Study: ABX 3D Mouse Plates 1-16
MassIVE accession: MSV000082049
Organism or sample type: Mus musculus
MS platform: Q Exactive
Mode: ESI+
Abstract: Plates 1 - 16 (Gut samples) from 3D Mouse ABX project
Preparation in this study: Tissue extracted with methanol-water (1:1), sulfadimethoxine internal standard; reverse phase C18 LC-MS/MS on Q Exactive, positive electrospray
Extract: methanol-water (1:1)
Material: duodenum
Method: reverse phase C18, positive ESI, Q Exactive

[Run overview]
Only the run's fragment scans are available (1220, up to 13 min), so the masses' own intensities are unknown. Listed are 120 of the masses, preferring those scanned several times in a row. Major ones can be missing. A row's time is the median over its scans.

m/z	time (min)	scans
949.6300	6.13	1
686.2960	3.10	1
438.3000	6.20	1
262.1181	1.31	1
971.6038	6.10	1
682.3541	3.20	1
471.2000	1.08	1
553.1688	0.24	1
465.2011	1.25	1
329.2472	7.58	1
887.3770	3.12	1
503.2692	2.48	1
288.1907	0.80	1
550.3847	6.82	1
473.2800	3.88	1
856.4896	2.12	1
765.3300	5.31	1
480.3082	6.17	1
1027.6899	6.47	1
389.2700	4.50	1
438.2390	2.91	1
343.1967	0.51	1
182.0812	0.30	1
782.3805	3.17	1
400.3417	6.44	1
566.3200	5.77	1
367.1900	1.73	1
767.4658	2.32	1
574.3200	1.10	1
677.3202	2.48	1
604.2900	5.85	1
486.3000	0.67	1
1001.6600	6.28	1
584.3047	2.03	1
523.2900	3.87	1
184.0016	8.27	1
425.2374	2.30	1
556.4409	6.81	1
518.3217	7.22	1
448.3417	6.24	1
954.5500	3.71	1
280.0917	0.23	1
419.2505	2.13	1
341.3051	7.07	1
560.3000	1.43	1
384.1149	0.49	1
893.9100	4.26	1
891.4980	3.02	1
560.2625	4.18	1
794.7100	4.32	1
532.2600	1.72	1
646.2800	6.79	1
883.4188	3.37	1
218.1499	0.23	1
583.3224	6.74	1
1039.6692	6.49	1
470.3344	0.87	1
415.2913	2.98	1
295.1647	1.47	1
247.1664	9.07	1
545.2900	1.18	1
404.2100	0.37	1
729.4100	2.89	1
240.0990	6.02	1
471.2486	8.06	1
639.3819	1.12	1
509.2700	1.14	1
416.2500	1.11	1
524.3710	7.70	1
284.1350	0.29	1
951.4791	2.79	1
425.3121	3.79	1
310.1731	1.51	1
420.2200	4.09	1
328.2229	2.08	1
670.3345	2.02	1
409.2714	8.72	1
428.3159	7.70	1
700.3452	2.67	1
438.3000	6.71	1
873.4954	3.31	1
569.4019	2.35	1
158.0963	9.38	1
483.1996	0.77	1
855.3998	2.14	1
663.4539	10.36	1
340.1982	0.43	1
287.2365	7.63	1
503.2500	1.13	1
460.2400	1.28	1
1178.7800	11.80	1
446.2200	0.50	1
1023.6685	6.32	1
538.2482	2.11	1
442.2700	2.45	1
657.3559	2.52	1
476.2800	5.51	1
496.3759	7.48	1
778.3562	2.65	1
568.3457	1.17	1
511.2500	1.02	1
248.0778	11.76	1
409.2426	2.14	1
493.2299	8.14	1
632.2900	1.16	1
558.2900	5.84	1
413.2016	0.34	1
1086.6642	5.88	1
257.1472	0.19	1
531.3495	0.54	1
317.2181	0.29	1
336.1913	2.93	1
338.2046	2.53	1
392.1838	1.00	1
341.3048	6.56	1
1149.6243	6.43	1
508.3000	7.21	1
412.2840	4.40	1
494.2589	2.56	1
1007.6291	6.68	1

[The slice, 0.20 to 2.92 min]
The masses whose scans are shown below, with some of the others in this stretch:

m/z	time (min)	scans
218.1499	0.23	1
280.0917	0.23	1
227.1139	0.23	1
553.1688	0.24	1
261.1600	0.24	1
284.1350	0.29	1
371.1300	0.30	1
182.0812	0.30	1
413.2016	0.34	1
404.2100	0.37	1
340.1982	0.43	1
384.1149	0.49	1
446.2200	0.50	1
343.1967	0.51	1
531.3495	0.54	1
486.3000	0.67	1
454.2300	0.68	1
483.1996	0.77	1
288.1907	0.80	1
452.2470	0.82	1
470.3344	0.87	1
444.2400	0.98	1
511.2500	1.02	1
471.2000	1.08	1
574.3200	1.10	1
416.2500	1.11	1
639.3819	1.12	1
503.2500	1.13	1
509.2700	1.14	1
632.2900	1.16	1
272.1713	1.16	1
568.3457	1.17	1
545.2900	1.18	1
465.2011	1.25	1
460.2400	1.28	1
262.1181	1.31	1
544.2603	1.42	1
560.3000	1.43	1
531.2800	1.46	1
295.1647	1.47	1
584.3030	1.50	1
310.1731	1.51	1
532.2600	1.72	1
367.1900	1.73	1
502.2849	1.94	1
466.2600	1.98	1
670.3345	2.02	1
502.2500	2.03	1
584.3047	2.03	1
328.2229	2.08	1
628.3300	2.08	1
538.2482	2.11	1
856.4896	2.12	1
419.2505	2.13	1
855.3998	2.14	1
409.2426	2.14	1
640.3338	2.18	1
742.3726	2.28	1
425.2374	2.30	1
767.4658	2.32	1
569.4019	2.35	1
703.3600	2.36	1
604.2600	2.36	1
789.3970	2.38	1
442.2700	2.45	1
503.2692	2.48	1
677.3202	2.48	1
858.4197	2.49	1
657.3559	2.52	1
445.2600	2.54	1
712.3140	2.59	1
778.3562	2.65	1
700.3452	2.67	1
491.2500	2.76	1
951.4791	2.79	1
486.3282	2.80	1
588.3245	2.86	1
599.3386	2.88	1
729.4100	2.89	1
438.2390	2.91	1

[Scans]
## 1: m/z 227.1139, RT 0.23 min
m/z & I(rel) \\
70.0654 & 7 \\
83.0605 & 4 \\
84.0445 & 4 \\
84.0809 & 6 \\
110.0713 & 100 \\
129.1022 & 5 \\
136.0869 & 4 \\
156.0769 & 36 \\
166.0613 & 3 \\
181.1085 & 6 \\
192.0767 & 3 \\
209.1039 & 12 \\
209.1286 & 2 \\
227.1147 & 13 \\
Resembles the [M+H]+ spectrum of Histidinyl-Leucine (CC(C)CC(NC(=O)C(N)Cc1c[nH]cn1)C(=O)O, m/z 269.1608); the precursor differs by -C3H6. So [M+H]+ of C9H14N4O3. The link is tentative.
Annotated peaks: 70.0654: C4H8N+; 83.0605: C4H7N2+; 84.0445: C4H6NO+; 84.0809: C5H10N+; 110.0713: C5H8N3+; 136.0869: C7H10N3+; 156.0769: C6H10N3O2+; 166.0613: C7H8N3O2+; 181.1085: C8H13N4O+; 209.1039: C9H13N4O2+; 227.1147: precursor

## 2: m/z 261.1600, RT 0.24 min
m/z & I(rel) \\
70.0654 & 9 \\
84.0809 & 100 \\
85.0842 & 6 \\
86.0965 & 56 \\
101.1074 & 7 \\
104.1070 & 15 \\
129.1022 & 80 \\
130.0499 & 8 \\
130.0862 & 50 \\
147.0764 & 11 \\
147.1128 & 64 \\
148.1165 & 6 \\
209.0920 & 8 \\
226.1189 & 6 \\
Ion C12H22FN2O3+; neutral C12H21FN2O3, RDBE 3; structure open.
Annotated peaks: 70.0654: C4H8N+; 84.0809: C5H10N+; 86.0965: C5H12N+; 101.1074: C5H13N2+; 104.1070: C5H14NO+; 130.0499: C5H8NO3+; 130.0862: C6H12NO2+; 147.0764: C5H11N2O3+; 147.1128: C6H15N2O2+

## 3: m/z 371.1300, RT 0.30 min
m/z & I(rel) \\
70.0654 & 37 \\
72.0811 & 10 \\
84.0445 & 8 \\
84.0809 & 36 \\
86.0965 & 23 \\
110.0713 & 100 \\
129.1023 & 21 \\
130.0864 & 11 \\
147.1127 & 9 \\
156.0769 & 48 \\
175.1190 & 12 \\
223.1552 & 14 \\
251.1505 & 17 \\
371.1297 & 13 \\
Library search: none. No confident formula. By mass alone: 156.0769 C6H10N3O2+, 147.1127 C6H15N2O2+, 130.0864 C6H12NO2+, 110.0713 C5H8N3+, 86.0965 C5H12N+, 84.0809 C5H10N+, 84.0445 C4H6NO+, 72.0811 C4H10N+, 70.0654 C4H8N+.

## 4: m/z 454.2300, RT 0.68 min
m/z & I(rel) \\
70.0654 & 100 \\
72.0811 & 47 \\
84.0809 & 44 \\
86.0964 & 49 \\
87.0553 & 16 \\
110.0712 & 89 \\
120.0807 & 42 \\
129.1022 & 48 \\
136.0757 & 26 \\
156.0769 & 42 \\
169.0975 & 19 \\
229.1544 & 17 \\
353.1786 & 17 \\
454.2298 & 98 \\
Composition C20H32N5O7+; not identified further. This ion alone may not settle the call.
Annotated peaks: 70.0654: C4H8N+; 72.0811: C4H10N+; 84.0809: C5H10N+; 86.0964: C5H12N+; 87.0553: C3H7N2O+; 110.0712: C5H8N3+; 120.0807: C8H10N+; 136.0757: C8H10NO+; 156.0769: C6H10N3O2+; 169.0975: C8H13N2O2+; 229.1544: C11H21N2O3+; 454.2298: precursor

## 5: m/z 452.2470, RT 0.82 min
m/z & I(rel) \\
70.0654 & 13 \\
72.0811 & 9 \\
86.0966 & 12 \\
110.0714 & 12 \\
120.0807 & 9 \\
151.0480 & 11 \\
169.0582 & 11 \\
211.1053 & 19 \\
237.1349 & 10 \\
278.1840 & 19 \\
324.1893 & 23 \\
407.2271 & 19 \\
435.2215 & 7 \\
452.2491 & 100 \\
Likely formula C19H35N5O6 ([M+Na]+, ion C19H35N5NaO6+).
Annotated peaks: 70.0654: C4H8N+; 72.0811: C4H10N+; 86.0966: C5H12N+; 110.0714: C5H8N3+; 120.0807: C8H10N+; 151.0480: C5H8N2NaO2+; 169.0582: C5H10N2NaO3+; 211.1053: C8H16N2NaO3+; 237.1349: C11H17N4O2+; 278.1840: C13H25N3NaO2+; 324.1893: C14H27N3NaO4+; 407.2271: C18H32N4NaO5+; 435.2215: C19H32N4NaO6+; 452.2491: precursor

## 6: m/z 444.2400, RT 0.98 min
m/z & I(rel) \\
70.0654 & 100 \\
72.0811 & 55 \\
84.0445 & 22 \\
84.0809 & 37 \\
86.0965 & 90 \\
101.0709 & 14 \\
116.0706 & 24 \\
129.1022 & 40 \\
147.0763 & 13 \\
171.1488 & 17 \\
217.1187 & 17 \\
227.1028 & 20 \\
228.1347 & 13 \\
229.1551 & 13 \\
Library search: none. No confident formula. By mass alone: 147.0763 C5H11N2O3+, 116.0706 C5H10NO2+, 101.0709 C4H9N2O+, 86.0965 C5H12N+, 84.0809 C5H10N+, 84.0445 C4H6NO+, 72.0811 C4H10N+, 70.0654 C4H8N+.

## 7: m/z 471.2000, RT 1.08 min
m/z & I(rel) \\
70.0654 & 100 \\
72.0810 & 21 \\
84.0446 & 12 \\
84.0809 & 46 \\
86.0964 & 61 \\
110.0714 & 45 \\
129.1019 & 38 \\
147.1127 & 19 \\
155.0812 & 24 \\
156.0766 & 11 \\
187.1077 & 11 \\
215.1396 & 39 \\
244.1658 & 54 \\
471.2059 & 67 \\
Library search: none. No confident formula. By mass alone: 156.0766 C6H10N3O2+, 147.1127 C6H15N2O2+, 110.0714 C5H8N3+, 86.0964 C5H12N+, 84.0809 C5H10N+, 84.0446 C4H6NO+, 72.0810 C4H10N+, 70.0654 C4H8N+.

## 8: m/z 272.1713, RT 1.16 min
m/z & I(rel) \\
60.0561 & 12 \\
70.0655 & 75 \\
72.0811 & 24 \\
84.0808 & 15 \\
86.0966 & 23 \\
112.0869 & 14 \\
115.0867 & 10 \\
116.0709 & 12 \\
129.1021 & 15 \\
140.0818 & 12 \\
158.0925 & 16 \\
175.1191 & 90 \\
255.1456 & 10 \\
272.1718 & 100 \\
[M+H]+ of C11H21N5O3. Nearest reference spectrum Prolylarginine, N=C(N)NCCCC(NC(=O)C1CCCN1)C(=O)O; the fit is partial, so an isomer is as likely. Compound class: Organic acids and derivatives > Carboxylic acids and derivatives.
Annotated peaks: 70.0655: C4H8N+; 72.0811: C4H10N+; 84.0808: C5H10N+; 112.0869: C5H10N3+; 115.0867: C5H11N2O+; 116.0709: C5H10NO2+; 140.0818: C6H10N3O+; 158.0925: C6H12N3O2+; 175.1191: C6H15N4O2+; 255.1456: C11H19N4O3+; 272.1718: precursor

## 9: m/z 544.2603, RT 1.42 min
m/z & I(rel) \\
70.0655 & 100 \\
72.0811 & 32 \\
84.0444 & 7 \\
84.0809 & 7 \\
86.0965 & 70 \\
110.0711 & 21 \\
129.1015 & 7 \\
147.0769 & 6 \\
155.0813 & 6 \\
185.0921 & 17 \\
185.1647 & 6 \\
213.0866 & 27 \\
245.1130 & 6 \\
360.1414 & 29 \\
Likely formula C23H37N5O10 ([M+H]+, ion C23H38N5O10+). Class: Polypeptides.
Annotated peaks: 70.0655: C4H8N+; 72.0811: C4H10N+; 84.0444: C4H6NO+; 84.0809: C5H10N+; 86.0965: C5H12N+; 110.0711: C5H8N3+; 147.0769: C5H11N2O3+; 155.0813: C7H11N2O2+; 185.0921: C8H13N2O3+; 185.1647: C10H21N2O+; 213.0866: C9H13N2O4+; 245.1130: C10H17N2O5+

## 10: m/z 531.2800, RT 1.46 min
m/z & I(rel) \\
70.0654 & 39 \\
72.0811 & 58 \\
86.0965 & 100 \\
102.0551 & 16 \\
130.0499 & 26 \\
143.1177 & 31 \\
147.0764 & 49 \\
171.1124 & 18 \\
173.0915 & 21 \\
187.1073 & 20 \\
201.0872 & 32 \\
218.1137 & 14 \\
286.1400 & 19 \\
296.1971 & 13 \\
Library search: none. No confident formula. By mass alone: 173.0915 C7H13N2O3+, 147.0764 C5H11N2O3+, 143.1177 C7H15N2O+, 130.0499 C5H8NO3+, 102.0551 C4H8NO2+, 86.0965 C5H12N+, 72.0811 C4H10N+, 70.0654 C4H8N+.

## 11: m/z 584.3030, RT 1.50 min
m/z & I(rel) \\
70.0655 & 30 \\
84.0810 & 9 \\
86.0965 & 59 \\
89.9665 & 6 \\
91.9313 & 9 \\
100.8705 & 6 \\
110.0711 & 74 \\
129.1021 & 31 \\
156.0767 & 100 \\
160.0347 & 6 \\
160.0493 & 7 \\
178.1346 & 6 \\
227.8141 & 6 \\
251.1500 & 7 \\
Composition C25H42N7O9+; not identified further. Class: Polypeptides.
Annotated peaks: 70.0655: C4H8N+; 84.0810: C5H10N+; 86.0965: C5H12N+; 110.0711: C5H8N3+; 156.0767: C6H10N3O2+; 160.0347: C4H6N3O4+; 178.1346: C10H16N3+

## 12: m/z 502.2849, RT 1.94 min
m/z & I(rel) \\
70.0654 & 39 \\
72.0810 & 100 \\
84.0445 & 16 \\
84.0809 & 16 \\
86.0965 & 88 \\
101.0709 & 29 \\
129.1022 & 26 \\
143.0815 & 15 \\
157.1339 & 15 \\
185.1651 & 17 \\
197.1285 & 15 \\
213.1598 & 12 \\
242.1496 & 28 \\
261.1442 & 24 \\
Best ion formula, uncertain: C22H40N5O8+.
Annotated peaks: 70.0654: C4H8N+; 72.0810: C4H10N+; 84.0445: C4H6NO+; 84.0809: C5H10N+; 86.0965: C5H12N+; 101.0709: C4H9N2O+; 143.0815: C6H11N2O2+; 157.1339: C8H17N2O+; 185.1651: C10H21N2O+; 197.1285: C10H17N2O2+; 213.1598: C11H21N2O2+; 242.1496: C11H20N3O3+; 261.1442: C11H21N2O5+

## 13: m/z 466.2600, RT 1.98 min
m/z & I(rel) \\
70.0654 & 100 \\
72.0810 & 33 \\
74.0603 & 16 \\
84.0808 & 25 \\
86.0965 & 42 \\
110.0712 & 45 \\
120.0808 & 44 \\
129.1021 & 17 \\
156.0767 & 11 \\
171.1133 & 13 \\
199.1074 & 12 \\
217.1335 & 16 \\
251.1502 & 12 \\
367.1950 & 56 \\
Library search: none. No confident formula. By mass alone: 156.0767 C6H10N3O2+, 120.0808 C8H10N+, 110.0712 C5H8N3+, 86.0965 C5H12N+, 84.0808 C5H10N+, 74.0603 C3H8NO+, 72.0810 C4H10N+, 70.0654 C4H8N+.

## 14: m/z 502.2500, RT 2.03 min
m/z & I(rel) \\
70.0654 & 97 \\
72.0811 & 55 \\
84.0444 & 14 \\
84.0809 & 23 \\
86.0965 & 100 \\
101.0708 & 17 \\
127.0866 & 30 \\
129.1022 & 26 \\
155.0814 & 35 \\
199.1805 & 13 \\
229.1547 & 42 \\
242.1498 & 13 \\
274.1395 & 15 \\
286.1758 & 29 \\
Likely formula C21H35N5O9 ([M+H]+, ion C21H36N5O9+). Class: Polypeptides.
Annotated peaks: 70.0654: C4H8N+; 72.0811: C4H10N+; 84.0444: C4H6NO+; 84.0809: C5H10N+; 86.0965: C5H12N+; 101.0708: C4H9N2O+; 127.0866: C6H11N2O+; 155.0814: C7H11N2O2+; 199.1805: C11H23N2O+; 229.1547: C11H21N2O3+; 242.1498: C11H20N3O3+; 274.1395: C11H20N3O5+; 286.1758: C13H24N3O4+

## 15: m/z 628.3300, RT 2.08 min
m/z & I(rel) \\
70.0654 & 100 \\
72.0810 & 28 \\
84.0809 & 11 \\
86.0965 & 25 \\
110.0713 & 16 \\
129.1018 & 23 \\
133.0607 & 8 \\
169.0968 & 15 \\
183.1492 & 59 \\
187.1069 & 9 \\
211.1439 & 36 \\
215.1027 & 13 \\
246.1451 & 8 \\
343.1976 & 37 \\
Likely formula C27H45N7O10 ([M+H]+, ion C27H46N7O10+).
Annotated peaks: 70.0654: C4H8N+; 72.0810: C4H10N+; 84.0809: C5H10N+; 86.0965: C5H12N+; 110.0713: C5H8N3+; 133.0607: C4H9N2O3+; 169.0968: C8H13N2O2+; 183.1492: C10H19N2O+; 187.1069: C8H15N2O3+; 211.1439: C11H19N2O2+; 215.1027: C9H15N2O4+

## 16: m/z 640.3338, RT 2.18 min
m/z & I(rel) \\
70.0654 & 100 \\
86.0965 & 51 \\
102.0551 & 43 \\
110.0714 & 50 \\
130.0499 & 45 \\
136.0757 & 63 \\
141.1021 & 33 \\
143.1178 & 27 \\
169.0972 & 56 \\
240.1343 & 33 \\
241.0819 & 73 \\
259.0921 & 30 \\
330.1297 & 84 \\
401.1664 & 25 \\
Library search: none. No confident formula. By mass alone: 169.0972 C8H13N2O2+, 143.1178 C7H15N2O+, 141.1021 C7H13N2O+, 136.0757 C8H10NO+, 130.0499 C5H8NO3+, 110.0714 C5H8N3+, 102.0551 C4H8NO2+, 86.0965 C5H12N+, 70.0654 C4H8N+.

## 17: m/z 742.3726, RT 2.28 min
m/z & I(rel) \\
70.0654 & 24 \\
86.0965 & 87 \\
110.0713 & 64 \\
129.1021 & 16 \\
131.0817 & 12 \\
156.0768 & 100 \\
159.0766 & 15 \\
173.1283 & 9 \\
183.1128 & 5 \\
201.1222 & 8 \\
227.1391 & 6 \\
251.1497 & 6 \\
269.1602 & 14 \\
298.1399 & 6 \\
Composition C31H52N9O12+; not identified further. Class: Polypeptides.
Annotated peaks: 70.0654: C4H8N+; 86.0965: C5H12N+; 110.0713: C5H8N3+; 131.0817: C5H11N2O2+; 156.0768: C6H10N3O2+; 159.0766: C6H11N2O3+; 173.1283: C8H17N2O2+; 183.1128: C9H15N2O2+; 227.1391: C11H19N2O3+

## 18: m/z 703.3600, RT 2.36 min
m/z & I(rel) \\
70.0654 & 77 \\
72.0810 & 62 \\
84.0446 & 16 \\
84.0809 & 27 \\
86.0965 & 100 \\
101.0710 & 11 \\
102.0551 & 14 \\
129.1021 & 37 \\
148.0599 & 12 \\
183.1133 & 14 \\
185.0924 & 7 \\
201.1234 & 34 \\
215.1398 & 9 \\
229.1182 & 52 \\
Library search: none. No confident formula. By mass alone: 102.0551 C4H8NO2+, 101.0710 C4H9N2O+, 86.0965 C5H12N+, 84.0809 C5H10N+, 84.0446 C4H6NO+, 72.0810 C4H10N+, 70.0654 C4H8N+.

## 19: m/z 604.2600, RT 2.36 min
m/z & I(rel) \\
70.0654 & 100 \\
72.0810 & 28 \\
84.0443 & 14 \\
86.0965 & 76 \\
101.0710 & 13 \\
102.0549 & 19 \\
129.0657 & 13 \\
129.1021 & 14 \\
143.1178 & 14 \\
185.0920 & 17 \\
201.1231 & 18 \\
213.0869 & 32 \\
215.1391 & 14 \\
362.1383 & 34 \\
Best ion formula, uncertain: C28H38N5O10+. This ion alone may not settle the call.
Annotated peaks: 70.0654: C4H8N+; 72.0810: C4H10N+; 84.0443: C4H6NO+; 86.0965: C5H12N+; 101.0710: C4H9N2O+; 102.0549: C4H8NO2+; 129.0657: C5H9N2O2+; 143.1178: C7H15N2O+; 185.0920: C8H13N2O3+; 201.1231: C9H17N2O3+; 213.0869: C9H13N2O4+; 215.1391: C10H19N2O3+; 362.1383: C22H20NO4+

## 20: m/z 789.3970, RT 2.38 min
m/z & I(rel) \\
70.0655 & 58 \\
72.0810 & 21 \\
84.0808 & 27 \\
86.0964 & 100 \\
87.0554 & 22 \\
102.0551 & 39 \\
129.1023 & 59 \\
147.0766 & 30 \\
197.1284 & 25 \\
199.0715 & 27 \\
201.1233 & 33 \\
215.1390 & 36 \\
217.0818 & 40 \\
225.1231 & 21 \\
Likely formula C33H56N8O14 ([M+H]+, ion C33H57N8O14+). Class: Polypeptides.
Annotated peaks: 70.0655: C4H8N+; 72.0810: C4H10N+; 84.0808: C5H10N+; 86.0964: C5H12N+; 87.0554: C3H7N2O+; 102.0551: C4H8NO2+; 147.0766: C5H11N2O3+; 197.1284: C10H17N2O2+; 199.0715: C8H11N2O4+; 201.1233: C9H17N2O3+; 215.1390: C10H19N2O3+; 217.0818: C8H13N2O5+; 225.1231: C11H17N2O3+

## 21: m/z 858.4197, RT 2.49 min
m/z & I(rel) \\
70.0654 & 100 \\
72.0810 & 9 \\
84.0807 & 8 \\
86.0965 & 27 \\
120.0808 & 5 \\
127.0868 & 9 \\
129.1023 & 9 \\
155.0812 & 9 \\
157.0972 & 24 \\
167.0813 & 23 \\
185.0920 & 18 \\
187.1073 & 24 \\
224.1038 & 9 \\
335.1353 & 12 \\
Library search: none. No confident formula. By mass alone: 157.0972 C7H13N2O2+, 127.0868 C6H11N2O+, 86.0965 C5H12N+, 84.0807 C5H10N+, 72.0810 C4H10N+, 70.0654 C4H8N+.

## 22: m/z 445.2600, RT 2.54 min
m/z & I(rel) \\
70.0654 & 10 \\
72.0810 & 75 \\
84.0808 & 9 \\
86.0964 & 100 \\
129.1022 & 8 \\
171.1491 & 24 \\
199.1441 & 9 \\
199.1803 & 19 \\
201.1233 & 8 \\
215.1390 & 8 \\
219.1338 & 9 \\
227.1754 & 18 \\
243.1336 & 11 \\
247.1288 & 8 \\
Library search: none. No confident formula. By mass alone: 171.1491 C9H19N2O+, 86.0964 C5H12N+, 84.0808 C5H10N+, 72.0810 C4H10N+, 70.0654 C4H8N+.

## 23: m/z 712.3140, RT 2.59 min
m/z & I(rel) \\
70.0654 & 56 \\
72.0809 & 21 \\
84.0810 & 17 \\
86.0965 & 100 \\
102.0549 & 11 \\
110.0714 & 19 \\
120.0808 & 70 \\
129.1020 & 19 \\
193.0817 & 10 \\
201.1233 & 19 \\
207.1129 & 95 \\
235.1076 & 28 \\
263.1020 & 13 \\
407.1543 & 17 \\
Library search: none. Formula candidates: C29H50N3O17+, score 0.12. By mass alone: 120.0808 C8H10N+, 110.0714 C5H8N3+, 102.0549 C4H8NO2+, 86.0965 C5H12N+, 84.0810 C5H10N+, 72.0809 C4H10N+, 70.0654 C4H8N+.

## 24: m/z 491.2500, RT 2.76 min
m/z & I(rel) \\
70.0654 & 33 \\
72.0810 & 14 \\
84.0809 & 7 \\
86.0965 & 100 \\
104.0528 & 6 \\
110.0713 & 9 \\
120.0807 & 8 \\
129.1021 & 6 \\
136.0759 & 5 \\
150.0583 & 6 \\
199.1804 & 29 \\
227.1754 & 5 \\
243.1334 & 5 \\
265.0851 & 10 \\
Composition C21H39N4O7S+; not identified further. Class: Polypeptides.
Annotated peaks: 70.0654: C4H8N+; 72.0810: C4H10N+; 84.0809: C5H10N+; 86.0965: C5H12N+; 104.0528: C4H10NS+; 110.0713: C5H8N3+; 120.0807: C8H10N+; 136.0759: C8H10NO+; 150.0583: C5H12NO2S+; 199.1804: C11H23N2O+; 227.1754: C12H23N2O2+; 243.1334: C11H19N2O4+

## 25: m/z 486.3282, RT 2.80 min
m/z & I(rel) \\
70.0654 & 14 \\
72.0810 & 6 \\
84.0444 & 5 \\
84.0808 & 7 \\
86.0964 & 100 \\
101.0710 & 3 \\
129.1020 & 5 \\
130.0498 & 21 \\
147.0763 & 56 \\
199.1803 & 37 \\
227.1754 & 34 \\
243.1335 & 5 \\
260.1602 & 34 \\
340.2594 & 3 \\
Likely formula C23H43N5O6 ([M+H]+, ion C23H44N5O6+).
Annotated peaks: 70.0654: C4H8N+; 72.0810: C4H10N+; 84.0444: C4H6NO+; 84.0808: C5H10N+; 86.0964: C5H12N+; 130.0498: C5H8NO3+; 147.0763: C5H11N2O3+; 199.1803: C11H23N2O+; 227.1754: C12H23N2O2+; 243.1335: C11H19N2O4+; 260.1602: C11H22N3O4+

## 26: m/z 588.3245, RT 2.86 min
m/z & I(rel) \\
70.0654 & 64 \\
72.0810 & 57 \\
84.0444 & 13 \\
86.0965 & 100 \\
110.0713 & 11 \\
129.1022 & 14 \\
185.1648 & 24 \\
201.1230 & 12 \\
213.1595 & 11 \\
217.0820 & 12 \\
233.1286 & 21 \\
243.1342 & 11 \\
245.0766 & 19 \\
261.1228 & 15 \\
Likely formula C26H45N5O10 ([M+H]+, ion C26H46N5O10+).
Annotated peaks: 70.0654: C4H8N+; 72.0810: C4H10N+; 84.0444: C4H6NO+; 86.0965: C5H12N+; 110.0713: C5H8N3+; 185.1648: C10H21N2O+; 201.1230: C9H17N2O3+; 213.1595: C11H21N2O2+; 217.0820: C8H13N2O5+; 233.1286: C13H17N2O2+; 243.1342: C11H19N2O4+; 245.0766: C9H13N2O6+; 261.1228: C14H17N2O3+

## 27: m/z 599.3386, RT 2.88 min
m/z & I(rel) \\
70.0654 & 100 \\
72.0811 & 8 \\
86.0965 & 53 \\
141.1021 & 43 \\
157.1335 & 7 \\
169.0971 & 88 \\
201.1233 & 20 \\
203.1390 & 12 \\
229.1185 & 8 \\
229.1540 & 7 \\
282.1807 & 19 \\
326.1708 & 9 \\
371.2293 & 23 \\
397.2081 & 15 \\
Likely formula C27H46N6O9 ([M+H]+, ion C27H47N6O9+). Class: Polypeptides.
Annotated peaks: 70.0654: C4H8N+; 72.0811: C4H10N+; 86.0965: C5H12N+; 141.1021: C7H13N2O+; 157.1335: C8H17N2O+; 169.0971: C8H13N2O2+; 201.1233: C9H17N2O3+; 203.1390: C9H19N2O3+; 229.1185: C10H17N2O4+; 229.1540: C11H21N2O3+; 282.1807: C14H24N3O3+; 326.1708: C15H24N3O5+; 371.2293: C17H31N4O5+; 397.2081: C18H29N4O6+

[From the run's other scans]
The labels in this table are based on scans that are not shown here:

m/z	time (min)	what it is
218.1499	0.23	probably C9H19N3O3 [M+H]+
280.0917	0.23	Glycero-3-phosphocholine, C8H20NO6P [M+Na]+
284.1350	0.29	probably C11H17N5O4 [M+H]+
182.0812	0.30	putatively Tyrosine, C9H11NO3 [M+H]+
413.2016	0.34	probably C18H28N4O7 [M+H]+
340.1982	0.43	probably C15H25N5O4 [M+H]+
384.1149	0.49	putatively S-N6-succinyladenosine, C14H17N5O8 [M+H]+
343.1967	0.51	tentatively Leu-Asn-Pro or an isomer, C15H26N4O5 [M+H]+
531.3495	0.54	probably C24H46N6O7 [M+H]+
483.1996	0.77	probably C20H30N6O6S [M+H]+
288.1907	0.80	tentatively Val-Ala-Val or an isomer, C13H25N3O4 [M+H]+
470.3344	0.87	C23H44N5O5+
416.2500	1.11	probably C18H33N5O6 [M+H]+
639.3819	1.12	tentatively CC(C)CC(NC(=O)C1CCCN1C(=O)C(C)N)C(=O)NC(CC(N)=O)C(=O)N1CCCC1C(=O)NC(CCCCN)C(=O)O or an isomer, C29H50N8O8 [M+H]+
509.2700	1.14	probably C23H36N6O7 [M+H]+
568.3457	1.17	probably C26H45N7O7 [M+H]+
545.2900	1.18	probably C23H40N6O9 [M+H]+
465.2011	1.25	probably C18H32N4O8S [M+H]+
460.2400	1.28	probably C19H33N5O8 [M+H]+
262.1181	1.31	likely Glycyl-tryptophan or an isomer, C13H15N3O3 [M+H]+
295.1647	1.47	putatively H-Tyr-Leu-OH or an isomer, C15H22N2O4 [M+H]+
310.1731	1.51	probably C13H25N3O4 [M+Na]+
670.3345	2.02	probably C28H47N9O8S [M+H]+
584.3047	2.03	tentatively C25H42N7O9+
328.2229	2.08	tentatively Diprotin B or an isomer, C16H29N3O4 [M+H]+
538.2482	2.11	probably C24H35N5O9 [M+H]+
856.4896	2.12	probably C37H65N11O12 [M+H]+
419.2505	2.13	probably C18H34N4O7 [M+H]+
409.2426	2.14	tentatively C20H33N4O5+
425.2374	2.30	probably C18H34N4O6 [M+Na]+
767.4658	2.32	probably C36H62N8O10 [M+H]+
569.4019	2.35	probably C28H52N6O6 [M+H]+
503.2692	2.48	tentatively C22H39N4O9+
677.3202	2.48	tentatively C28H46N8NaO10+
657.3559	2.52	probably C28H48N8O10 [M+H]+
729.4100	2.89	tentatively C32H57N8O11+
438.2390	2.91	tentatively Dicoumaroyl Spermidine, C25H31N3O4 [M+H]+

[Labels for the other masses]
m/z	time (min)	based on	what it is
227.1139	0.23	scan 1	probably C9H14N4O3 [M+H]+
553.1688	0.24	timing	probably [2M+K]+ of the molecule that gives 280.0917 (Glycero-3-phosphocholine)
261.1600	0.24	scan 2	C12H22FN2O3+
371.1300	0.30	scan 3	unlabelled
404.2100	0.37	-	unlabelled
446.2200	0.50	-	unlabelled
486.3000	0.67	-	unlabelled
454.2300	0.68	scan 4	probably C20H32N5O7+
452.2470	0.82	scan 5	probably C19H35N5O6 [M+Na]+
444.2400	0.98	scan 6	unlabelled
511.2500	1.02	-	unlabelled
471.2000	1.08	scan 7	unlabelled
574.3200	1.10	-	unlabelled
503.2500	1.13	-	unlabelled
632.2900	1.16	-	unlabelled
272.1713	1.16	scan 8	tentatively Prolylarginine or an isomer, C11H21N5O3 [M+H]+
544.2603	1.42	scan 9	probably C23H37N5O10 [M+H]+
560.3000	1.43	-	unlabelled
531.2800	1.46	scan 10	unlabelled
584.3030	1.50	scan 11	C25H42N7O9+
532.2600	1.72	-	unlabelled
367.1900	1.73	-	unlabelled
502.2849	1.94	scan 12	tentatively C22H40N5O8+
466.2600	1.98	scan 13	unlabelled
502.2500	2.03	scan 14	probably C21H35N5O9 [M+H]+
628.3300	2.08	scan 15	probably C27H45N7O10 [M+H]+
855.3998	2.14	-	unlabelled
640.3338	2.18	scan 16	unlabelled
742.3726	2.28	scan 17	C31H52N9O12+
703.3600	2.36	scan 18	unlabelled
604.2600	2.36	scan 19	tentatively C28H38N5O10+
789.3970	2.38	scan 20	probably C33H56N8O14 [M+H]+
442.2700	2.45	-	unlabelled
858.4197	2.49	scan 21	unlabelled
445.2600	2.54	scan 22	unlabelled
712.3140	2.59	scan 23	unlabelled
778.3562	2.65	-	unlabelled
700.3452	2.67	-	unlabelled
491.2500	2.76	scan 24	C21H39N4O7S+
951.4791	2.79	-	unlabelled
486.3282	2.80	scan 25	probably C23H43N5O6 [M+H]+
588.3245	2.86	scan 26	probably C26H45N5O10 [M+H]+
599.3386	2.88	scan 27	probably C27H46N6O9 [M+H]+

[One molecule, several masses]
- At 0.23 min, 2 masses probably come from one molecule, Glycero-3-phosphocholine (C8H20NO6P): 280.0917 [M+Na]+ and 553.1688 [2M+K]+.